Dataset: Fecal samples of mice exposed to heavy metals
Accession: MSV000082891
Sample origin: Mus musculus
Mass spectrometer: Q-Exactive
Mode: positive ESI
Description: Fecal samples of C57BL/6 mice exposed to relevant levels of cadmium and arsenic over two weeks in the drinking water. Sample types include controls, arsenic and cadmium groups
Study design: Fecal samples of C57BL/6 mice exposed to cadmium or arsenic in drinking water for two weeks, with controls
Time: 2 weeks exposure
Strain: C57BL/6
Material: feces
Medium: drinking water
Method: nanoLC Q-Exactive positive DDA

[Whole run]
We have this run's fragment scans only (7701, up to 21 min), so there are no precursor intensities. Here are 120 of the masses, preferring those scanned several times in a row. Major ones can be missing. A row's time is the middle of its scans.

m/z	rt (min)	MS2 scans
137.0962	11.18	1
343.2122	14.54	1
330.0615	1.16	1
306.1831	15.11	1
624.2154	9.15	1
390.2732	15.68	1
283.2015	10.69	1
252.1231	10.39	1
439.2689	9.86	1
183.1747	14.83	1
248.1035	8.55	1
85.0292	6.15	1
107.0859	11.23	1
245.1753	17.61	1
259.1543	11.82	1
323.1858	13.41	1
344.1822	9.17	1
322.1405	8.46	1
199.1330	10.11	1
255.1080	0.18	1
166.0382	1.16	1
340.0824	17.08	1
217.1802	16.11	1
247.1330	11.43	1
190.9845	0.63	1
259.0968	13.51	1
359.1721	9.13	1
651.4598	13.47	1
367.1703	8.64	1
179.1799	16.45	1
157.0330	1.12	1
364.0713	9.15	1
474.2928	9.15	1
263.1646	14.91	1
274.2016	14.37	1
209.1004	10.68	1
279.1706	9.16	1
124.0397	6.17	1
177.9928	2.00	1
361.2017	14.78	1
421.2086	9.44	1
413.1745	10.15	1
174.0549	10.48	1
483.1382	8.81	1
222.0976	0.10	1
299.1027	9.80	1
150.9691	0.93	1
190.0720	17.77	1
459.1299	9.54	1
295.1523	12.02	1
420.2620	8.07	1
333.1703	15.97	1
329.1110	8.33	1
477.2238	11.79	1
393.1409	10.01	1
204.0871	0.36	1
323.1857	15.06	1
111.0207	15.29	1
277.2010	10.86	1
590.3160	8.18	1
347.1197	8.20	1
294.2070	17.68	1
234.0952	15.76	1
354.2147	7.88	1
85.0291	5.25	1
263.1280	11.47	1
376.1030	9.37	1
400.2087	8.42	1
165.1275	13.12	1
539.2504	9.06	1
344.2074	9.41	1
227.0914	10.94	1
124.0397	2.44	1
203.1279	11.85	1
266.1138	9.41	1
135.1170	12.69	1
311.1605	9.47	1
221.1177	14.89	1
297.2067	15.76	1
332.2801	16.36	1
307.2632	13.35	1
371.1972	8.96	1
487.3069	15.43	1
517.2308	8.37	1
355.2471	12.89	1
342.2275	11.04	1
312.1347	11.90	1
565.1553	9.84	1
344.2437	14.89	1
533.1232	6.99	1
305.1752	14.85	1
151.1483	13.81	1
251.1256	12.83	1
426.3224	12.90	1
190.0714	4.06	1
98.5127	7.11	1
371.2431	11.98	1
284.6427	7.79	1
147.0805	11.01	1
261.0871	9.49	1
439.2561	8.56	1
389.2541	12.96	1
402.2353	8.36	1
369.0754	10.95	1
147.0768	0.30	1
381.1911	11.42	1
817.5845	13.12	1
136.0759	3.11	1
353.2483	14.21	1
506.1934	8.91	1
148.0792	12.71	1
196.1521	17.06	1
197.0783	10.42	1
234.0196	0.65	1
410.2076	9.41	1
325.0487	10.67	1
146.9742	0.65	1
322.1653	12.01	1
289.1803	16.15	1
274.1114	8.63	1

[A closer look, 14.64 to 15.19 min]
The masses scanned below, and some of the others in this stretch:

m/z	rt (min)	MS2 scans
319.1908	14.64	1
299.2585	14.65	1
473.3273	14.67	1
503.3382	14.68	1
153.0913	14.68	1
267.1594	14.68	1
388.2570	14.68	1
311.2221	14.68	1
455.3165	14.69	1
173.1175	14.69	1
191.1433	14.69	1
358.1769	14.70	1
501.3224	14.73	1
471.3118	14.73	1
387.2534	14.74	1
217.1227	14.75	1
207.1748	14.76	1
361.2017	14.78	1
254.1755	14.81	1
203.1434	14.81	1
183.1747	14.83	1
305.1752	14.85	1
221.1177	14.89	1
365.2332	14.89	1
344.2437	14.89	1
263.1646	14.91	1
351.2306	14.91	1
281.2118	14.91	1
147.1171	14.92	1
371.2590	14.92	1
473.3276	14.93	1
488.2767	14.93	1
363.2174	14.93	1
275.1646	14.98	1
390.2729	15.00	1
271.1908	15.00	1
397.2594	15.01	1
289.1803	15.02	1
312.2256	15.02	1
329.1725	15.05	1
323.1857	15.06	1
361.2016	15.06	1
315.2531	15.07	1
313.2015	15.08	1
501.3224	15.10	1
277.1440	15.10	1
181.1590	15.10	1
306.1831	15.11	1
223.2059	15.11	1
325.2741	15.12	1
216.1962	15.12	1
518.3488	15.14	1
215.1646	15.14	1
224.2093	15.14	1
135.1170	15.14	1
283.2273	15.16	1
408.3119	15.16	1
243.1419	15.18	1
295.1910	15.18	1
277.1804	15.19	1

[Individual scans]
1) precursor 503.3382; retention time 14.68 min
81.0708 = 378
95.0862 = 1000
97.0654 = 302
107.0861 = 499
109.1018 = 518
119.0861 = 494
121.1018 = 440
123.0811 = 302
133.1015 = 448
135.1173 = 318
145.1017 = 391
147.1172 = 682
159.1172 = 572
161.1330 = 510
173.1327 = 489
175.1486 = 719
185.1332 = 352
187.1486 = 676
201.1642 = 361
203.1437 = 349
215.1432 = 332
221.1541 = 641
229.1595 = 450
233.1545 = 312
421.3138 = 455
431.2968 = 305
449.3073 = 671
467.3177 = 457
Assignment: Likely formula C30H46O6 ([M+H]+, ion C30H47O6+).
Peak formulas, by exact mass: m/z 81.0708 C6H9+ | m/z 95.0862 C7H11+ | m/z 97.0654 C6H9O+ | m/z 107.0861 C8H11+ | m/z 109.1018 C8H13+ | m/z 119.0861 C9H11+ | m/z 121.1018 C9H13+ | m/z 123.0811 C8H11O+ | m/z 133.1015 C10H13+ | m/z 135.1173 C10H15+ | m/z 145.1017 C11H13+ | m/z 147.1172 C11H15+ | m/z 159.1172 C12H15+ | m/z 161.1330 C12H17+ | m/z 173.1327 C13H17+ | m/z 175.1486 C13H19+ | m/z 185.1332 C14H17+ | m/z 187.1486 C14H19+ | m/z 201.1642 C15H21+ | m/z 203.1437 C14H19O+ | m/z 215.1432 C15H19O+ | m/z 221.1541 C14H21O2+ | m/z 229.1595 C16H21O+ | m/z 233.1545 C15H21O2+ | m/z 421.3138 C29H41O2+ | m/z 431.2968 C30H39O2+ | m/z 449.3073 C30H41O3+ (loss of 3 H2O) | m/z 467.3177 C30H43O4+ (loss of 2 H2O)

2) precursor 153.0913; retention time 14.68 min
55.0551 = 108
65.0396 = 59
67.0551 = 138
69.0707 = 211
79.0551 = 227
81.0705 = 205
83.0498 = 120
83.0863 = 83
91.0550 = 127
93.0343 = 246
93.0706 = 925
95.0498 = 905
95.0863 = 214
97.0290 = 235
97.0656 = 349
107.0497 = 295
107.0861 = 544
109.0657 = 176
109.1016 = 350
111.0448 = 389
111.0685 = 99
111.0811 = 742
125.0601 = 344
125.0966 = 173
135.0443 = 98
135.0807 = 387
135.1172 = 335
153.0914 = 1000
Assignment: The ion is C9H13O2+.
Peak formulas, by exact mass: m/z 55.0551 C4H7+ (loss of C5H6O2) | m/z 65.0396 C5H5+ (loss of C4H8O2) | m/z 67.0551 C5H7+ (loss of C4H6O2) | m/z 69.0707 C5H9+ (loss of C4H4O2) | m/z 79.0551 C6H7+ (loss of C3H6O2) | m/z 81.0705 C6H9+ (loss of C3H4O2) | m/z 83.0498 C5H7O+ (loss of C4H6O) | m/z 83.0863 C6H11+ (loss of C3H2O2) | m/z 91.0550 C7H7+ (loss of C2H6O2) | m/z 93.0343 C6H5O+ (loss of C3H8O) | m/z 93.0706 C7H9+ (loss of C2H4O2) | m/z 95.0498 C6H7O+ (loss of C3H6O) | m/z 95.0863 C7H11+ (loss of C2H2O2) | m/z 97.0290 C5H5O2+ (loss of C4H8) | m/z 97.0656 C6H9O+ (loss of C3H4O) | m/z 107.0497 C7H7O+ (loss of C2H6O) | m/z 107.0861 C8H11+ (loss of CH2O2) | m/z 109.0657 C7H9O+ (loss of C2H4O) | m/z 109.1016 C8H13+ (loss of CO2) | m/z 111.0448 C6H7O2+ (loss of C3H6) | m/z 111.0811 C7H11O+ (loss of C2H2O) | m/z 125.0601 C7H9O2+ (loss of C2H4) | m/z 125.0966 C8H13O+ (loss of CO) | m/z 135.0807 C9H11O+ (loss of H2O) | m/z 153.0914 C9H13O2+ precursor

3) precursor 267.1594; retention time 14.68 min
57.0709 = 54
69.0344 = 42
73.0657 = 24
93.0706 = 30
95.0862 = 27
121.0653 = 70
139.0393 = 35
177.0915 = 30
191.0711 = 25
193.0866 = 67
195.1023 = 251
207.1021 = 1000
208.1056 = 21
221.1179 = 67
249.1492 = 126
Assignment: The ion is C15H23O4+.
Peak formulas, by exact mass: m/z 57.0709 C4H9+ | m/z 69.0344 C4H5O+ | m/z 121.0653 C8H9O+ | m/z 193.0866 C11H13O3+ (loss of C4H10O) | m/z 195.1023 C11H15O3+ (loss of C4H8O) | m/z 207.1021 C12H15O3+ (loss of C3H8O) | m/z 221.1179 C13H17O3+ (loss of C2H6O) | m/z 249.1492 C15H21O3+ (loss of H2O)

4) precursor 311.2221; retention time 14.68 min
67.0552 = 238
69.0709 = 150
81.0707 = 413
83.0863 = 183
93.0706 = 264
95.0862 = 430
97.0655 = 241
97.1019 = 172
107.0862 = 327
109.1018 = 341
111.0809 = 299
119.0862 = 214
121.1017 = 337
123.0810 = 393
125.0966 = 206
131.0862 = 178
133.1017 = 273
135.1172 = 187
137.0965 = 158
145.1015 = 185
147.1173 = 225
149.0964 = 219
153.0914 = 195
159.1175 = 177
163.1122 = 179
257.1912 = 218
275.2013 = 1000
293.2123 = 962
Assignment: The ion is C18H31O4+.
Peak formulas, by exact mass: m/z 67.0552 C5H7+ | m/z 69.0709 C5H9+ | m/z 81.0707 C6H9+ | m/z 83.0863 C6H11+ | m/z 93.0706 C7H9+ | m/z 95.0862 C7H11+ | m/z 97.0655 C6H9O+ | m/z 97.1019 C7H13+ | m/z 107.0862 C8H11+ | m/z 109.1018 C8H13+ | m/z 111.0809 C7H11O+ | m/z 119.0862 C9H11+ | m/z 121.1017 C9H13+ | m/z 123.0810 C8H11O+ | m/z 125.0966 C8H13O+ | m/z 131.0862 C10H11+ | m/z 133.1017 C10H13+ | m/z 135.1172 C10H15+ | m/z 137.0965 C9H13O+ | m/z 145.1015 C11H13+ | m/z 147.1173 C11H15+ | m/z 149.0964 C10H13O+ | m/z 153.0914 C9H13O2+ | m/z 159.1175 C12H15+ | m/z 163.1122 C11H15O+ | m/z 257.1912 C18H25O+ (loss of 3 H2O) | m/z 275.2013 C18H27O2+ (loss of 2 H2O) | m/z 293.2123 C18H29O3+ (loss of H2O)

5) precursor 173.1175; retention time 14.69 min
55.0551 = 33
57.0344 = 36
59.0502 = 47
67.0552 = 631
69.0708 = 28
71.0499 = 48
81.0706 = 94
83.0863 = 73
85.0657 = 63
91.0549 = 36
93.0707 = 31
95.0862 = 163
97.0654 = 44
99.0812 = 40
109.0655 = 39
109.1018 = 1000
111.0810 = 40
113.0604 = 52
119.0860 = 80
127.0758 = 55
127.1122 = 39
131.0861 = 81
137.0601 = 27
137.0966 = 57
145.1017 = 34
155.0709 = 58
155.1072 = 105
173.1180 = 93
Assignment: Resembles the [M+H]+ spectrum of FA 9:2 (m/z 155.1067); the precursor differs by +H2O. That gives C9H17O3+. Likely change: water added: a hydrated form, or a less dehydrated ion of the same compound. Treat the relationship as a lead only.
Peak formulas, by exact mass: m/z 55.0551 C4H7+ | m/z 57.0344 C3H5O+ | m/z 59.0502 C3H7O+ | m/z 67.0552 C5H7+ | m/z 69.0708 C5H9+ | m/z 71.0499 C4H7O+ | m/z 81.0706 C6H9+ (loss of C3H8O3) | m/z 83.0863 C6H11+ (loss of C3H6O3) | m/z 85.0657 C5H9O+ (loss of C4H8O2) | m/z 91.0549 C7H7+ | m/z 93.0707 C7H9+ | m/z 95.0862 C7H11+ (loss of C2H6O3) | m/z 97.0654 C6H9O+ (loss of C3H8O2) | m/z 99.0812 C6H11O+ (loss of C3H6O2) | m/z 109.0655 C7H9O+ | m/z 109.1018 C8H13+ (loss of CH2O2 + H2O) | m/z 111.0810 C7H11O+ (loss of C2H6O2) | m/z 113.0604 C6H9O2+ (loss of C3H8O) | m/z 119.0860 C9H11+ (loss of 3 H2O) | m/z 127.0758 C7H11O2+ (loss of C2H6O) | m/z 127.1122 C8H15O+ (loss of CH2O2) | m/z 137.0966 C9H13O+ (loss of 2 H2O) | m/z 155.1072 C9H15O2+ (loss of H2O) | m/z 173.1180 C9H17O3+ precursor

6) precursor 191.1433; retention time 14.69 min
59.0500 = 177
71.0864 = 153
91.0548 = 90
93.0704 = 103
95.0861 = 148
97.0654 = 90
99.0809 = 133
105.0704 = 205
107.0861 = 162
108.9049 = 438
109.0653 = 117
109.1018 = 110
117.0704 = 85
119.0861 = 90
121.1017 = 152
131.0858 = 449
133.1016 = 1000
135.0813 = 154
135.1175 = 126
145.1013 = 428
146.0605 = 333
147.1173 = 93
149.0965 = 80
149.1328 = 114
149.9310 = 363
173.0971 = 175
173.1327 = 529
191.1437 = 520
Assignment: The ion is C13H19O+.
Ranked candidates for C13H18O [M+H]+: 4-(2,6,6-trimethylcyclohex-2-en-1-ylidene)but-3-en-2-one, CC(=O)C=C=C1C(C)=CCCC1(C)C 22% | 4-(6,6-dimethyl-2-bicyclo[3.1.1]hept-2-enyl)but-3-en-2-one, CC(=O)C=CC1=CCC2CC1C2(C)C 8% | other 70%
Peak formulas, by exact mass: m/z 59.0500 C3H7O+ | m/z 71.0864 C5H11+ | m/z 91.0548 C7H7+ | m/z 93.0704 C7H9+ (loss of C6H10O) | m/z 95.0861 C7H11+ (loss of C6H8O) | m/z 97.0654 C6H9O+ (loss of C7H10) | m/z 99.0809 C6H11O+ (loss of C7H8) | m/z 105.0704 C8H9+ (loss of C5H10O) | m/z 107.0861 C8H11+ (loss of C5H8O) | m/z 109.0653 C7H9O+ (loss of C6H10) | m/z 109.1018 C8H13+ (loss of C5H6O) | m/z 117.0704 C9H9+ (loss of C4H10O) | m/z 119.0861 C9H11+ (loss of C4H8O) | m/z 121.1017 C9H13+ (loss of C4H6O) | m/z 131.0858 C10H11+ (loss of C3H8O) | m/z 133.1016 C10H13+ (loss of C3H6O) | m/z 135.0813 C9H11O+ (loss of C4H8) | m/z 135.1175 C10H15+ (loss of C3H4O) | m/z 145.1013 C11H13+ (loss of C2H6O) | m/z 147.1173 C11H15+ (loss of C2H4O) | m/z 149.0965 C10H13O+ (loss of C3H6) | m/z 149.1328 C11H17+ (loss of C2H2O) | m/z 173.1327 C13H17+ (loss of H2O) | m/z 191.1437 C13H19O+ precursor

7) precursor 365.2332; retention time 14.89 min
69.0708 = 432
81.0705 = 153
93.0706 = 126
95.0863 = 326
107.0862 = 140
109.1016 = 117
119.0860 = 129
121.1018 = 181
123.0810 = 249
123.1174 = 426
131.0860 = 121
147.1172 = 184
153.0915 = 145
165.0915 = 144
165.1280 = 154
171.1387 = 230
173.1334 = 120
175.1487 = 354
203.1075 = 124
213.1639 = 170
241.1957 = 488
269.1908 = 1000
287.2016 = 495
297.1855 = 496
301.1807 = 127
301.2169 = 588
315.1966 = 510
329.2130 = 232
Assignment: Likely formula C21H32O5 ([M+H]+, ion C21H33O5+).
Peak formulas, by exact mass: m/z 69.0708 C5H9+ | m/z 81.0705 C6H9+ | m/z 93.0706 C7H9+ | m/z 95.0863 C7H11+ | m/z 107.0862 C8H11+ | m/z 109.1016 C8H13+ | m/z 119.0860 C9H11+ | m/z 121.1018 C9H13+ | m/z 123.0810 C8H11O+ | m/z 123.1174 C9H15+ | m/z 131.0860 C10H11+ | m/z 147.1172 C11H15+ | m/z 153.0915 C9H13O2+ | m/z 165.0915 C10H13O2+ | m/z 165.1280 C11H17O+ | m/z 171.1387 C10H19O2+ | m/z 173.1334 C13H17+ | m/z 175.1487 C13H19+ | m/z 203.1075 C13H15O2+ | m/z 213.1639 C16H21+ | m/z 241.1957 C18H25+ | m/z 269.1908 C19H25O+ | m/z 287.2016 C19H27O2+ (loss of C2H6O3) | m/z 297.1855 C20H25O2+ | m/z 301.1807 C19H25O3+ | m/z 301.2169 C20H29O2+ (loss of CH2O2 + H2O) | m/z 315.1966 C20H27O3+ | m/z 329.2130 C21H29O3+ (loss of 2 H2O)

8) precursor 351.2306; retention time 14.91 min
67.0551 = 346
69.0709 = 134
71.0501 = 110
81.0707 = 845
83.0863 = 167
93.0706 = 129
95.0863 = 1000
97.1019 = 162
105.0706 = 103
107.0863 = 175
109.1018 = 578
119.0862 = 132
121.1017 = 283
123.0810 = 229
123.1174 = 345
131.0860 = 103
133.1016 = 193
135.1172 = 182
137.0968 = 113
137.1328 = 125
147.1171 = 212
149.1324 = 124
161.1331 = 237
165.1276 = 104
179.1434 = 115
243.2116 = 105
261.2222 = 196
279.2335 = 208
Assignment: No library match. Formula candidates: C24H31O2+, score 0.37. Small ions: 161.1331 C12H17+, 149.1324 C11H17+, 147.1171 C11H15+, 137.1328 C10H17+, 137.0968 C9H13O+, 135.1172 C10H15+, 133.1016 C10H13+, 131.0860 C10H11+, 123.1174 C9H15+, 121.1017 C9H13+, 119.0862 C9H11+, 109.1018 C8H13+, 107.0863 C8H11+, 105.0706 C8H9+, 97.1019 C7H13+, 95.0863 C7H11+, 93.0706 C7H9+, 83.0863 C6H11+, 81.0707 C6H9+, 71.0501 C4H7O+, 69.0709 C5H9+, 67.0551 C5H7+.

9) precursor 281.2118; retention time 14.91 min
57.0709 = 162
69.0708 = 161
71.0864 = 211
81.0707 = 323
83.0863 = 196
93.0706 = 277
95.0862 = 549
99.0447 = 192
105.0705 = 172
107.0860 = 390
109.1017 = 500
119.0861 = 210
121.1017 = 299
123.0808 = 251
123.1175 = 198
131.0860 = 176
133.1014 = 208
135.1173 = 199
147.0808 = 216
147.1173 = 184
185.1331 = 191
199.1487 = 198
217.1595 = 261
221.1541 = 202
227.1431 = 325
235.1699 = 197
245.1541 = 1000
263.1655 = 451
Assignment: The ion is C17H29O3+.
Peak formulas, by exact mass: m/z 57.0709 C4H9+ | m/z 69.0708 C5H9+ | m/z 71.0864 C5H11+ | m/z 81.0707 C6H9+ | m/z 83.0863 C6H11+ | m/z 93.0706 C7H9+ | m/z 95.0862 C7H11+ | m/z 99.0447 C5H7O2+ | m/z 105.0705 C8H9+ | m/z 107.0860 C8H11+ | m/z 109.1017 C8H13+ | m/z 119.0861 C9H11+ | m/z 121.1017 C9H13+ | m/z 123.0808 C8H11O+ | m/z 123.1175 C9H15+ | m/z 131.0860 C10H11+ | m/z 133.1014 C10H13+ | m/z 135.1173 C10H15+ | m/z 147.0808 C10H11O+ | m/z 147.1173 C11H15+ | m/z 185.1331 C14H17+ | m/z 199.1487 C15H19+ | m/z 217.1595 C15H21O+ | m/z 221.1541 C14H21O2+ (loss of C3H8O) | m/z 235.1699 C15H23O2+ (loss of C2H6O)

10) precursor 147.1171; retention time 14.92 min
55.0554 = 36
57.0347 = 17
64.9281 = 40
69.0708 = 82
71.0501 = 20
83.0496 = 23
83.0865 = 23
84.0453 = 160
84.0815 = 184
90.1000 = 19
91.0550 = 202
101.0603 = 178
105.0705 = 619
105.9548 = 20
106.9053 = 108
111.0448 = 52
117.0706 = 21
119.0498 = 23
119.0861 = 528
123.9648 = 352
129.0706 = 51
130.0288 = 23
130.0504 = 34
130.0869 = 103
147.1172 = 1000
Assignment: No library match. No formula scored well. Losses from the precursor: C2H4 to 119.0861, C3H6 to 105.0705, C4H8 to 91.0550, C6H6 to 69.0708. Small ions: 119.0861 C9H11+, 105.0705 C8H9+, 91.0550 C7H7+, 69.0708 C5H9+, 55.0554 C4H7+. Possible markers: 91.0550 (benzyl or tropylium).

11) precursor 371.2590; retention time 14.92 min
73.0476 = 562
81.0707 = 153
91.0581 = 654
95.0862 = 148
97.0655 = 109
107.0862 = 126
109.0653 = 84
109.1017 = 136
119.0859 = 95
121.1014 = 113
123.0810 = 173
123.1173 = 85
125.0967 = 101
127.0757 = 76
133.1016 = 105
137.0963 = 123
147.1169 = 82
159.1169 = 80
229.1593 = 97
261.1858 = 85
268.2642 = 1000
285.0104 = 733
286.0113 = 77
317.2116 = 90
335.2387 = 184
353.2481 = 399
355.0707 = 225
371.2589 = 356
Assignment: Likely formula C24H38O5 ([M+H-2H2O]+, ion C24H35O3+). Some main peaks are unassigned, so the spectrum may be mixed.

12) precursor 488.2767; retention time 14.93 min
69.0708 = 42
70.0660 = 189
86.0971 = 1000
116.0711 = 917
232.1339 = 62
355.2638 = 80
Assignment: Likely formula C26H37N3O6 ([M+H]+, ion C26H38N3O6+).
Ranked candidates for C26H37N3O6 [M+H]+: CCC(C)C(NC(=O)C(=O)Cc1ccccc1)C(=O)NC(C(=O)N1CCCC1C(=O)O)C(C)CC (in silico) 9% | CCC(C)C(NC(=O)C(CC(C)C)NC(=O)C(=O)Cc1ccccc1)C(=O)N1CCCC1C(=O)O (in silico) 3% | other 88%
Peak formulas, by exact mass: m/z 69.0708 C5H9+ | m/z 70.0660 C4H8N+ | m/z 86.0971 C5H12N+ | m/z 116.0711 C5H10NO2+ | m/z 232.1339 C14H18NO2+ | m/z 355.2638 C24H35O2+

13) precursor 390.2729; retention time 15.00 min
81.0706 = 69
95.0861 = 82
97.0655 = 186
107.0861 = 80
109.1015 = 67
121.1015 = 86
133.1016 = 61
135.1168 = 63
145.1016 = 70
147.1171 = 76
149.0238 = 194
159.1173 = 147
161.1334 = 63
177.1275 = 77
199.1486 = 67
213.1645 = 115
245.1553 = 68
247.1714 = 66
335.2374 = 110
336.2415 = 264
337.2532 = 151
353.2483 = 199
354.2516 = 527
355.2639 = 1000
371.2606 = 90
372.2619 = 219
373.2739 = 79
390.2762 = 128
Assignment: Ion formula probably C24H37O4+. The selected precursor is its M+1 isotope peak.

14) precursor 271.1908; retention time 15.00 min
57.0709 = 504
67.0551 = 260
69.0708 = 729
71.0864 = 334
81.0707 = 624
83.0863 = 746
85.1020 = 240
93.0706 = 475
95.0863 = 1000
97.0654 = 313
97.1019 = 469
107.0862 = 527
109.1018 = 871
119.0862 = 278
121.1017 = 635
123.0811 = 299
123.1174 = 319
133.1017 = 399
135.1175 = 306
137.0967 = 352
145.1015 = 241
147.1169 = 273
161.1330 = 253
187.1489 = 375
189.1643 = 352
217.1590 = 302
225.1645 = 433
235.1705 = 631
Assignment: A weak lead: FA 15:2;O2, C15H26O4, [M+H]+.
Peak formulas, by exact mass: m/z 57.0709 C4H9+ | m/z 67.0551 C5H7+ | m/z 69.0708 C5H9+ | m/z 71.0864 C5H11+ | m/z 81.0707 C6H9+ | m/z 83.0863 C6H11+ | m/z 85.1020 C6H13+ | m/z 93.0706 C7H9+ | m/z 95.0863 C7H11+ | m/z 97.0654 C6H9O+ | m/z 97.1019 C7H13+ | m/z 107.0862 C8H11+ | m/z 109.1018 C8H13+ | m/z 119.0862 C9H11+ | m/z 121.1017 C9H13+ | m/z 123.0811 C8H11O+ | m/z 123.1174 C9H15+ | m/z 133.1017 C10H13+ | m/z 135.1175 C10H15+ | m/z 137.0967 C9H13O+ | m/z 145.1015 C11H13+ | m/z 147.1169 C11H15+ | m/z 161.1330 C12H17+ | m/z 187.1489 C14H19+ | m/z 189.1643 C14H21+ | m/z 217.1590 C15H21O+ (loss of 3 H2O) | m/z 235.1705 C15H23O2+ (loss of 2 H2O)

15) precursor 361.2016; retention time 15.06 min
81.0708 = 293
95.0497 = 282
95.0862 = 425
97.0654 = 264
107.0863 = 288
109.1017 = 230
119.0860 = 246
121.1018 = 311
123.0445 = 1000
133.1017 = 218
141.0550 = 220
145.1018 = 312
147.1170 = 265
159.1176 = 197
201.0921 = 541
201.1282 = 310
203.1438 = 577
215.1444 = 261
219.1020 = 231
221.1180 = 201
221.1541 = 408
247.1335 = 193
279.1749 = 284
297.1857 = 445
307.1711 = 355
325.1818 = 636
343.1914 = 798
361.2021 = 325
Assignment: The ion is C21H29O5+.
Peak formulas, by exact mass: m/z 81.0708 C6H9+ | m/z 95.0497 C6H7O+ | m/z 95.0862 C7H11+ | m/z 97.0654 C6H9O+ | m/z 107.0863 C8H11+ | m/z 109.1017 C8H13+ | m/z 119.0860 C9H11+ | m/z 121.1018 C9H13+ | m/z 123.0445 C7H7O2+ | m/z 133.1017 C10H13+ | m/z 141.0550 C7H9O3+ | m/z 145.1018 C11H13+ | m/z 147.1170 C11H15+ | m/z 159.1176 C12H15+ | m/z 201.0921 C13H13O2+ | m/z 201.1282 C14H17O+ | m/z 203.1438 C14H19O+ | m/z 215.1444 C15H19O+ | m/z 219.1020 C13H15O3+ | m/z 221.1180 C13H17O3+ | m/z 221.1541 C14H21O2+ | m/z 247.1335 C15H19O3+ | m/z 279.1749 C20H23O+ | m/z 297.1857 C20H25O2+ (loss of CH2O2 + H2O) | m/z 307.1711 C21H23O2+ (loss of 3 H2O) | m/z 325.1818 C21H25O3+ (loss of 2 H2O) | m/z 343.1914 C21H27O4+ (loss of H2O) | m/z 361.2021 C21H29O5+ precursor

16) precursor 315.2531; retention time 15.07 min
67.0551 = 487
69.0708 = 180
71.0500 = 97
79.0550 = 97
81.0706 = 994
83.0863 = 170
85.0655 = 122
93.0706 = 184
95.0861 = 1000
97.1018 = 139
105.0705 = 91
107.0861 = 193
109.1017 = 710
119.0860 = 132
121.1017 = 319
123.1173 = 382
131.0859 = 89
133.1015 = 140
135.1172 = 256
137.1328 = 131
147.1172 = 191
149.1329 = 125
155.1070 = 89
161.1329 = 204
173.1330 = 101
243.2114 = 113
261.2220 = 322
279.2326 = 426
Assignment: Likely formula C18H34O4 ([M+H]+, ion C18H35O4+).
Ranked candidates for C18H34O4 [M+H]+: 18-hydroxy-(9,10)-epoxy-octadecanoate, O=C(O)CCCCCCCC1OC1CCCCCCCCO 10% | other 90%
Peak formulas, by exact mass: m/z 67.0551 C5H7+ | m/z 69.0708 C5H9+ | m/z 71.0500 C4H7O+ | m/z 79.0550 C6H7+ | m/z 81.0706 C6H9+ | m/z 83.0863 C6H11+ | m/z 85.0655 C5H9O+ | m/z 93.0706 C7H9+ | m/z 95.0861 C7H11+ | m/z 97.1018 C7H13+ | m/z 105.0705 C8H9+ | m/z 107.0861 C8H11+ | m/z 109.1017 C8H13+ | m/z 119.0860 C9H11+ | m/z 121.1017 C9H13+ | m/z 123.1173 C9H15+ | m/z 131.0859 C10H11+ | m/z 133.1015 C10H13+ | m/z 135.1172 C10H15+ | m/z 137.1328 C10H17+ | m/z 147.1172 C11H15+ | m/z 149.1329 C11H17+ | m/z 155.1070 C9H15O2+ | m/z 161.1329 C12H17+ | m/z 173.1330 C13H17+ | m/z 243.2114 C18H27+ | m/z 261.2220 C18H29O+ (loss of 3 H2O) | m/z 279.2326 C18H31O2+ (loss of 2 H2O)

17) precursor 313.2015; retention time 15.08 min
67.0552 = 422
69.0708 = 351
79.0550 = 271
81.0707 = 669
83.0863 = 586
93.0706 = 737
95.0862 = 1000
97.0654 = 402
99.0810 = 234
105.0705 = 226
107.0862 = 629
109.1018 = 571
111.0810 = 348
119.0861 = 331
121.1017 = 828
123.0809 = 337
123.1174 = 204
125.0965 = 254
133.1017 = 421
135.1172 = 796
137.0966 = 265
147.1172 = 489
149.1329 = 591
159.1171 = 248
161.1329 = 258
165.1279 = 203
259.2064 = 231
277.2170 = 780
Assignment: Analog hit: 1,5,9-trihydroxy-5,7,7-trimethyl-4,5a,6,8,8a,9-hexahydro-1H-azuleno[5,6-c]furan-3-one | CC1(C)CC2C(O)C3=C(CC(C)(O)C2C1)C(=O)OC3O | [M+H]+ | delta +30.0470 | +C2H6. Likely C17H28O5, observed as [M+H]+. The scaffold is a hypothesis.
Peak formulas, by exact mass: m/z 67.0552 C5H7+ | m/z 69.0708 C5H9+ | m/z 79.0550 C6H7+ | m/z 81.0707 C6H9+ | m/z 83.0863 C6H11+ | m/z 93.0706 C7H9+ | m/z 95.0862 C7H11+ | m/z 97.0654 C6H9O+ | m/z 105.0705 C8H9+ | m/z 107.0862 C8H11+ | m/z 109.1018 C8H13+ | m/z 111.0810 C7H11O+ | m/z 119.0861 C9H11+ | m/z 121.1017 C9H13+ | m/z 123.0809 C8H11O+ | m/z 123.1174 C9H15+ | m/z 125.0965 C8H13O+ | m/z 133.1017 C10H13+ | m/z 135.1172 C10H15+ | m/z 147.1172 C11H15+ | m/z 149.1329 C11H17+ | m/z 159.1171 C12H15+ | m/z 161.1329 C12H17+ | m/z 165.1279 C11H17O+

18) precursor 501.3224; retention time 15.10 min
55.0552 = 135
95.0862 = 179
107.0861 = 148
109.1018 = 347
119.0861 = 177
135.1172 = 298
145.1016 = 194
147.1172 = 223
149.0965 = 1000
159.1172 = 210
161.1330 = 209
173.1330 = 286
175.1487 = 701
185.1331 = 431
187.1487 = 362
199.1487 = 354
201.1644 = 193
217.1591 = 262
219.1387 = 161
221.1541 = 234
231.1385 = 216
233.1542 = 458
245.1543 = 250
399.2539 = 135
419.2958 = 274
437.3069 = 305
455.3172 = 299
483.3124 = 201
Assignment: The ion is C30H45O6+.
Peak formulas, by exact mass: m/z 55.0552 C4H7+ | m/z 95.0862 C7H11+ | m/z 107.0861 C8H11+ | m/z 109.1018 C8H13+ | m/z 119.0861 C9H11+ | m/z 135.1172 C10H15+ | m/z 145.1016 C11H13+ | m/z 147.1172 C11H15+ | m/z 149.0965 C10H13O+ | m/z 159.1172 C12H15+ | m/z 161.1330 C12H17+ | m/z 173.1330 C13H17+ | m/z 175.1487 C13H19+ | m/z 185.1331 C14H17+ | m/z 187.1487 C14H19+ | m/z 199.1487 C15H19+ | m/z 201.1644 C15H21+ | m/z 217.1591 C15H21O+ | m/z 219.1387 C14H19O2+ | m/z 221.1541 C14H21O2+ | m/z 231.1385 C15H19O2+ | m/z 233.1542 C15H21O2+ | m/z 245.1543 C16H21O2+ | m/z 399.2539 C25H35O4+ | m/z 419.2958 C29H39O2+ | m/z 437.3069 C29H41O3+ (loss of CH2O2 + H2O) | m/z 455.3172 C29H43O4+ (loss of CH2O2) | m/z 483.3124 C30H43O5+ (loss of H2O)

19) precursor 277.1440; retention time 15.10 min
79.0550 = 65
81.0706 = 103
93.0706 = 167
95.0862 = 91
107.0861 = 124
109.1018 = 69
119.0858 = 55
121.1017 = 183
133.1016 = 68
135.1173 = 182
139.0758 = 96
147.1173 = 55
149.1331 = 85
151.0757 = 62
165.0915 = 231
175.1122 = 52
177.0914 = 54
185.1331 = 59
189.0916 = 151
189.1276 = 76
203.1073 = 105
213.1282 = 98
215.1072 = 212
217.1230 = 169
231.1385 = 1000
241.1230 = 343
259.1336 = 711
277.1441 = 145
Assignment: The ion is C16H21O4+.
Peak formulas, by exact mass: m/z 79.0550 C6H7+ | m/z 81.0706 C6H9+ | m/z 93.0706 C7H9+ | m/z 95.0862 C7H11+ | m/z 107.0861 C8H11+ | m/z 109.1018 C8H13+ | m/z 119.0858 C9H11+ | m/z 121.1017 C9H13+ | m/z 133.1016 C10H13+ | m/z 135.1173 C10H15+ | m/z 139.0758 C8H11O2+ | m/z 147.1173 C11H15+ | m/z 149.1331 C11H17+ | m/z 151.0757 C9H11O2+ | m/z 165.0915 C10H13O2+ | m/z 175.1122 C12H15O+ | m/z 177.0914 C11H13O2+ | m/z 185.1331 C14H17+ (loss of C2H4O4) | m/z 189.0916 C12H13O2+ (loss of C4H8O2) | m/z 189.1276 C13H17O+ (loss of C3H4O3) | m/z 203.1073 C13H15O2+ (loss of C3H6O2) | m/z 213.1282 C15H17O+ (loss of CH2O2 + H2O) | m/z 215.1072 C14H15O2+ (loss of C2H6O2) | m/z 217.1230 C14H17O2+ (loss of C2H4O2) | m/z 231.1385 C15H19O2+ (loss of CH2O2) | m/z 241.1230 C16H17O2+ (loss of 2 H2O) | m/z 259.1336 C16H19O3+ (loss of H2O) | m/z 277.1441 C16H21O4+ precursor

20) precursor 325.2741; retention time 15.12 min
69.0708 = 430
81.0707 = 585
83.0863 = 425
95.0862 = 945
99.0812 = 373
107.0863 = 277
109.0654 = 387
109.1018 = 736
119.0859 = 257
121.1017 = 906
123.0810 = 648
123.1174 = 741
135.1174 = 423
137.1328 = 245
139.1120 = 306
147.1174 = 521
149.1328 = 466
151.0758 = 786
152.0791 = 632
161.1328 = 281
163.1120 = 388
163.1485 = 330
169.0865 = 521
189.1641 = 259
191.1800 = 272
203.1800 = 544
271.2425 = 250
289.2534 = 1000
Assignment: Likely formula C20H36O3 ([M+H]+, ion C20H37O3+).
Peak formulas, by exact mass: m/z 69.0708 C5H9+ | m/z 81.0707 C6H9+ | m/z 83.0863 C6H11+ | m/z 95.0862 C7H11+ | m/z 99.0812 C6H11O+ | m/z 107.0863 C8H11+ | m/z 109.0654 C7H9O+ | m/z 109.1018 C8H13+ | m/z 119.0859 C9H11+ | m/z 121.1017 C9H13+ | m/z 123.0810 C8H11O+ | m/z 123.1174 C9H15+ | m/z 135.1174 C10H15+ | m/z 137.1328 C10H17+ | m/z 139.1120 C9H15O+ | m/z 147.1174 C11H15+ | m/z 149.1328 C11H17+ | m/z 151.0758 C9H11O2+ | m/z 161.1328 C12H17+ | m/z 163.1120 C11H15O+ | m/z 163.1485 C12H19+ | m/z 169.0865 C9H13O3+ | m/z 191.1800 C14H23+ | m/z 271.2425 C20H31+ (loss of 3 H2O) | m/z 289.2534 C20H33O+ (loss of 2 H2O)

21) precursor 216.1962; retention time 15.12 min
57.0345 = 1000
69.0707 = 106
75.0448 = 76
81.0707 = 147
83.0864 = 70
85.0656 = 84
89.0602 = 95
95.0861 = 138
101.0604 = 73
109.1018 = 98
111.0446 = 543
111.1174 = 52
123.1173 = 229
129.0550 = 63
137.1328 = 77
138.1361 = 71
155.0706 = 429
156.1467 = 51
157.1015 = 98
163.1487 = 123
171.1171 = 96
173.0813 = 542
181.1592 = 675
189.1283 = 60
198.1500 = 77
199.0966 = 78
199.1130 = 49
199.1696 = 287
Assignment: Likely formula C12H22O2 ([M+NH4]+, ion C12H26NO2+).
Peak formulas, by exact mass: m/z 57.0345 C3H5O+ | m/z 69.0707 C5H9+ | m/z 75.0448 C3H7O2+ | m/z 81.0707 C6H9+ | m/z 83.0864 C6H11+ | m/z 85.0656 C5H9O+ | m/z 95.0861 C7H11+ | m/z 101.0604 C5H9O2+ | m/z 109.1018 C8H13+ | m/z 111.1174 C8H15+ | m/z 123.1173 C9H15+ | m/z 137.1328 C10H17+ | m/z 163.1487 C12H19+ (loss of 2 H2O + NH3) | m/z 181.1592 C12H21O+ (loss of H2O + NH3) | m/z 199.1696 C12H23O2+ (loss of NH3)

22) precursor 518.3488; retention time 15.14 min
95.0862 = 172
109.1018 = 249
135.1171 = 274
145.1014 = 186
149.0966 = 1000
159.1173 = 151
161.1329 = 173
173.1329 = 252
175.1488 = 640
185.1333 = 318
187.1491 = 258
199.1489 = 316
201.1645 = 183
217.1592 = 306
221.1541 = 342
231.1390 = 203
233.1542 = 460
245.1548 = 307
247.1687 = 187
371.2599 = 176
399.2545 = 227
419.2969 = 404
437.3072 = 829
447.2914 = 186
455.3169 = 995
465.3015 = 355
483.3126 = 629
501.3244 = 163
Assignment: The ion is C30H48NO6+.
Peak formulas, by exact mass: m/z 95.0862 C7H11+ | m/z 109.1018 C8H13+ | m/z 135.1171 C10H15+ | m/z 145.1014 C11H13+ | m/z 149.0966 C10H13O+ | m/z 159.1173 C12H15+ | m/z 161.1329 C12H17+ | m/z 173.1329 C13H17+ | m/z 175.1488 C13H19+ | m/z 185.1333 C14H17+ | m/z 187.1491 C14H19+ | m/z 199.1489 C15H19+ | m/z 201.1645 C15H21+ | m/z 217.1592 C15H21O+ | m/z 221.1541 C14H21O2+ | m/z 231.1390 C15H19O2+ | m/z 233.1542 C15H21O2+ | m/z 245.1548 C16H21O2+ | m/z 371.2599 C24H35O3+ | m/z 399.2545 C25H35O4+ | m/z 419.2969 C29H39O2+ | m/z 437.3072 C29H41O3+ | m/z 447.2914 C30H39O3+ | m/z 455.3169 C29H43O4+ (loss of CH5NO2) | m/z 465.3015 C30H41O4+ (loss of 2 H2O + NH3) | m/z 483.3126 C30H43O5+ (loss of H2O + NH3) | m/z 501.3244 C30H45O6+ (loss of NH3)

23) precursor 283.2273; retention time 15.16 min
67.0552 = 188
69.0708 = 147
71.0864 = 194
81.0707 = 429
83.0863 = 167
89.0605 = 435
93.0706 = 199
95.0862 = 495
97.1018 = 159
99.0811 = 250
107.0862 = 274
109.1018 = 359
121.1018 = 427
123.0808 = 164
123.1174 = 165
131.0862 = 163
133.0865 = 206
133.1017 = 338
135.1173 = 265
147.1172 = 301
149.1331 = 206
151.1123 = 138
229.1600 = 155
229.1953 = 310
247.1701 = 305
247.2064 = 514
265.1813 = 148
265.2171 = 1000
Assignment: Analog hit: FA 18:2;O3 | [M+H-H2O]+ | delta -27.9949 | -CO. That gives C17H31O3+. Treat the relationship as a lead only.
Peak formulas, by exact mass: m/z 67.0552 C5H7+ | m/z 69.0708 C5H9+ | m/z 81.0707 C6H9+ | m/z 83.0863 C6H11+ | m/z 93.0706 C7H9+ | m/z 95.0862 C7H11+ | m/z 97.1018 C7H13+ | m/z 107.0862 C8H11+ | m/z 109.1018 C8H13+ | m/z 121.1018 C9H13+ | m/z 123.0808 C8H11O+ | m/z 123.1174 C9H15+ | m/z 131.0862 C10H11+ | m/z 133.1017 C10H13+ | m/z 135.1173 C10H15+ | m/z 147.1172 C11H15+ | m/z 149.1331 C11H17+ | m/z 151.1123 C10H15O+ | m/z 229.1953 C17H25+ (loss of 3 H2O) | m/z 247.2064 C17H27O+ (loss of 2 H2O) | m/z 265.2171 C17H29O2+ (loss of H2O)

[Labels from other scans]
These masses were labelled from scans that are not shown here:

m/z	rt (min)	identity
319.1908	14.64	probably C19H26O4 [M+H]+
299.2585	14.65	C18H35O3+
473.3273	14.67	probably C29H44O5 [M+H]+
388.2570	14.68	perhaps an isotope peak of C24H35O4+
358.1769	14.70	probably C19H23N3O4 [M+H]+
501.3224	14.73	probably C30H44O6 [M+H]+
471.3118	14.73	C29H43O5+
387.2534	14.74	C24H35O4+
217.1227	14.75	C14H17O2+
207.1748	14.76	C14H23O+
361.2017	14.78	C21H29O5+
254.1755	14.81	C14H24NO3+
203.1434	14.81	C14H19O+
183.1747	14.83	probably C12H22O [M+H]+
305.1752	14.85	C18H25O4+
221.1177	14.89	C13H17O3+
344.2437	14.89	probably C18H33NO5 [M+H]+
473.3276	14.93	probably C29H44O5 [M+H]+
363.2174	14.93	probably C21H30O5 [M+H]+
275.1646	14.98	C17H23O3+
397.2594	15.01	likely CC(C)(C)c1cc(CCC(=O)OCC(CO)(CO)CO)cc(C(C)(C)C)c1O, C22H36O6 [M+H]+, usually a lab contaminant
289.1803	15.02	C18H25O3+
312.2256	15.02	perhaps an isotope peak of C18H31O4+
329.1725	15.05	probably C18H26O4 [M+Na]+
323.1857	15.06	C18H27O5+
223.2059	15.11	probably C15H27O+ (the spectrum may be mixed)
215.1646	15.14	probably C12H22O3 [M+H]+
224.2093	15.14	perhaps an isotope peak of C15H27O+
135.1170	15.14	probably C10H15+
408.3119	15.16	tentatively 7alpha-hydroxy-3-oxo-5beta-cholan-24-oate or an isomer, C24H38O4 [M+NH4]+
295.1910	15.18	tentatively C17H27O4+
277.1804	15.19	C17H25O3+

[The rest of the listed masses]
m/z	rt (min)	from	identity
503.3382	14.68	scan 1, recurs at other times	probably C30H46O6 [M+H]+ (perhaps background, or a peak's tail)
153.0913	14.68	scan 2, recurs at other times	C9H13O2+ (perhaps background, or a peak's tail)
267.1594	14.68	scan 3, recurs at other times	C15H23O4+ (perhaps background, or a peak's tail)
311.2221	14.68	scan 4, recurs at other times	C18H31O4+ (perhaps background, or a peak's tail)
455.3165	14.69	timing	probably [M+H-H2O]+ of the molecule that gives 473.3273 (C29H44O5)
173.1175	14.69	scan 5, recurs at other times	C9H17O3+ (perhaps background, or a peak's tail)
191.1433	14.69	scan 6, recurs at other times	C13H19O+ (perhaps background, or a peak's tail)
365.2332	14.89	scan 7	probably C21H32O5 [M+H]+
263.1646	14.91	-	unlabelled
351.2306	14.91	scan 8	unlabelled
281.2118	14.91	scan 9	C17H29O3+
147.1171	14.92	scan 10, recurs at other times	unlabelled (perhaps background, or a peak's tail)
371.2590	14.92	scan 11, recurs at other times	probably C24H38O5 [M+H-2H2O]+ (the spectrum may be mixed) (perhaps background, or a peak's tail)
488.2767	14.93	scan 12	probably C26H37N3O6 [M+H]+
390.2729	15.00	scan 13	perhaps an isotope peak of C24H37O4+
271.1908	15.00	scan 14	tentatively FA 15:2;O2, C15H26O4 [M+H]+
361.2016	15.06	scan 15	C21H29O5+
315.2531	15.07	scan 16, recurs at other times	probably C18H34O4 [M+H]+ (perhaps background, or a peak's tail)
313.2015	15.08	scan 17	probably C17H28O5 [M+H]+
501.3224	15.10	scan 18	C30H45O6+
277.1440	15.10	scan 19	C16H21O4+
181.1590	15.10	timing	probably [M+H-H2O]+ of the molecule that gives 216.1962 (C12H22O2)
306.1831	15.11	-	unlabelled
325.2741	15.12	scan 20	probably C20H36O3 [M+H]+
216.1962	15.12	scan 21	probably C12H22O2 [M+NH4]+
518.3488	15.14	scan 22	C30H48NO6+
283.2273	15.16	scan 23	C17H31O3+
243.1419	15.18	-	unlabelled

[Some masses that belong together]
- At 14.67 min, 2 masses probably come from one molecule, C29H44O5: 473.3273 [M+H]+ and 455.3165 [M+H-H2O]+.
- At 15.12 min, 2 masses probably come from one molecule, C12H22O2: 216.1962 [M+NH4]+ and 181.1590 [M+H-H2O]+.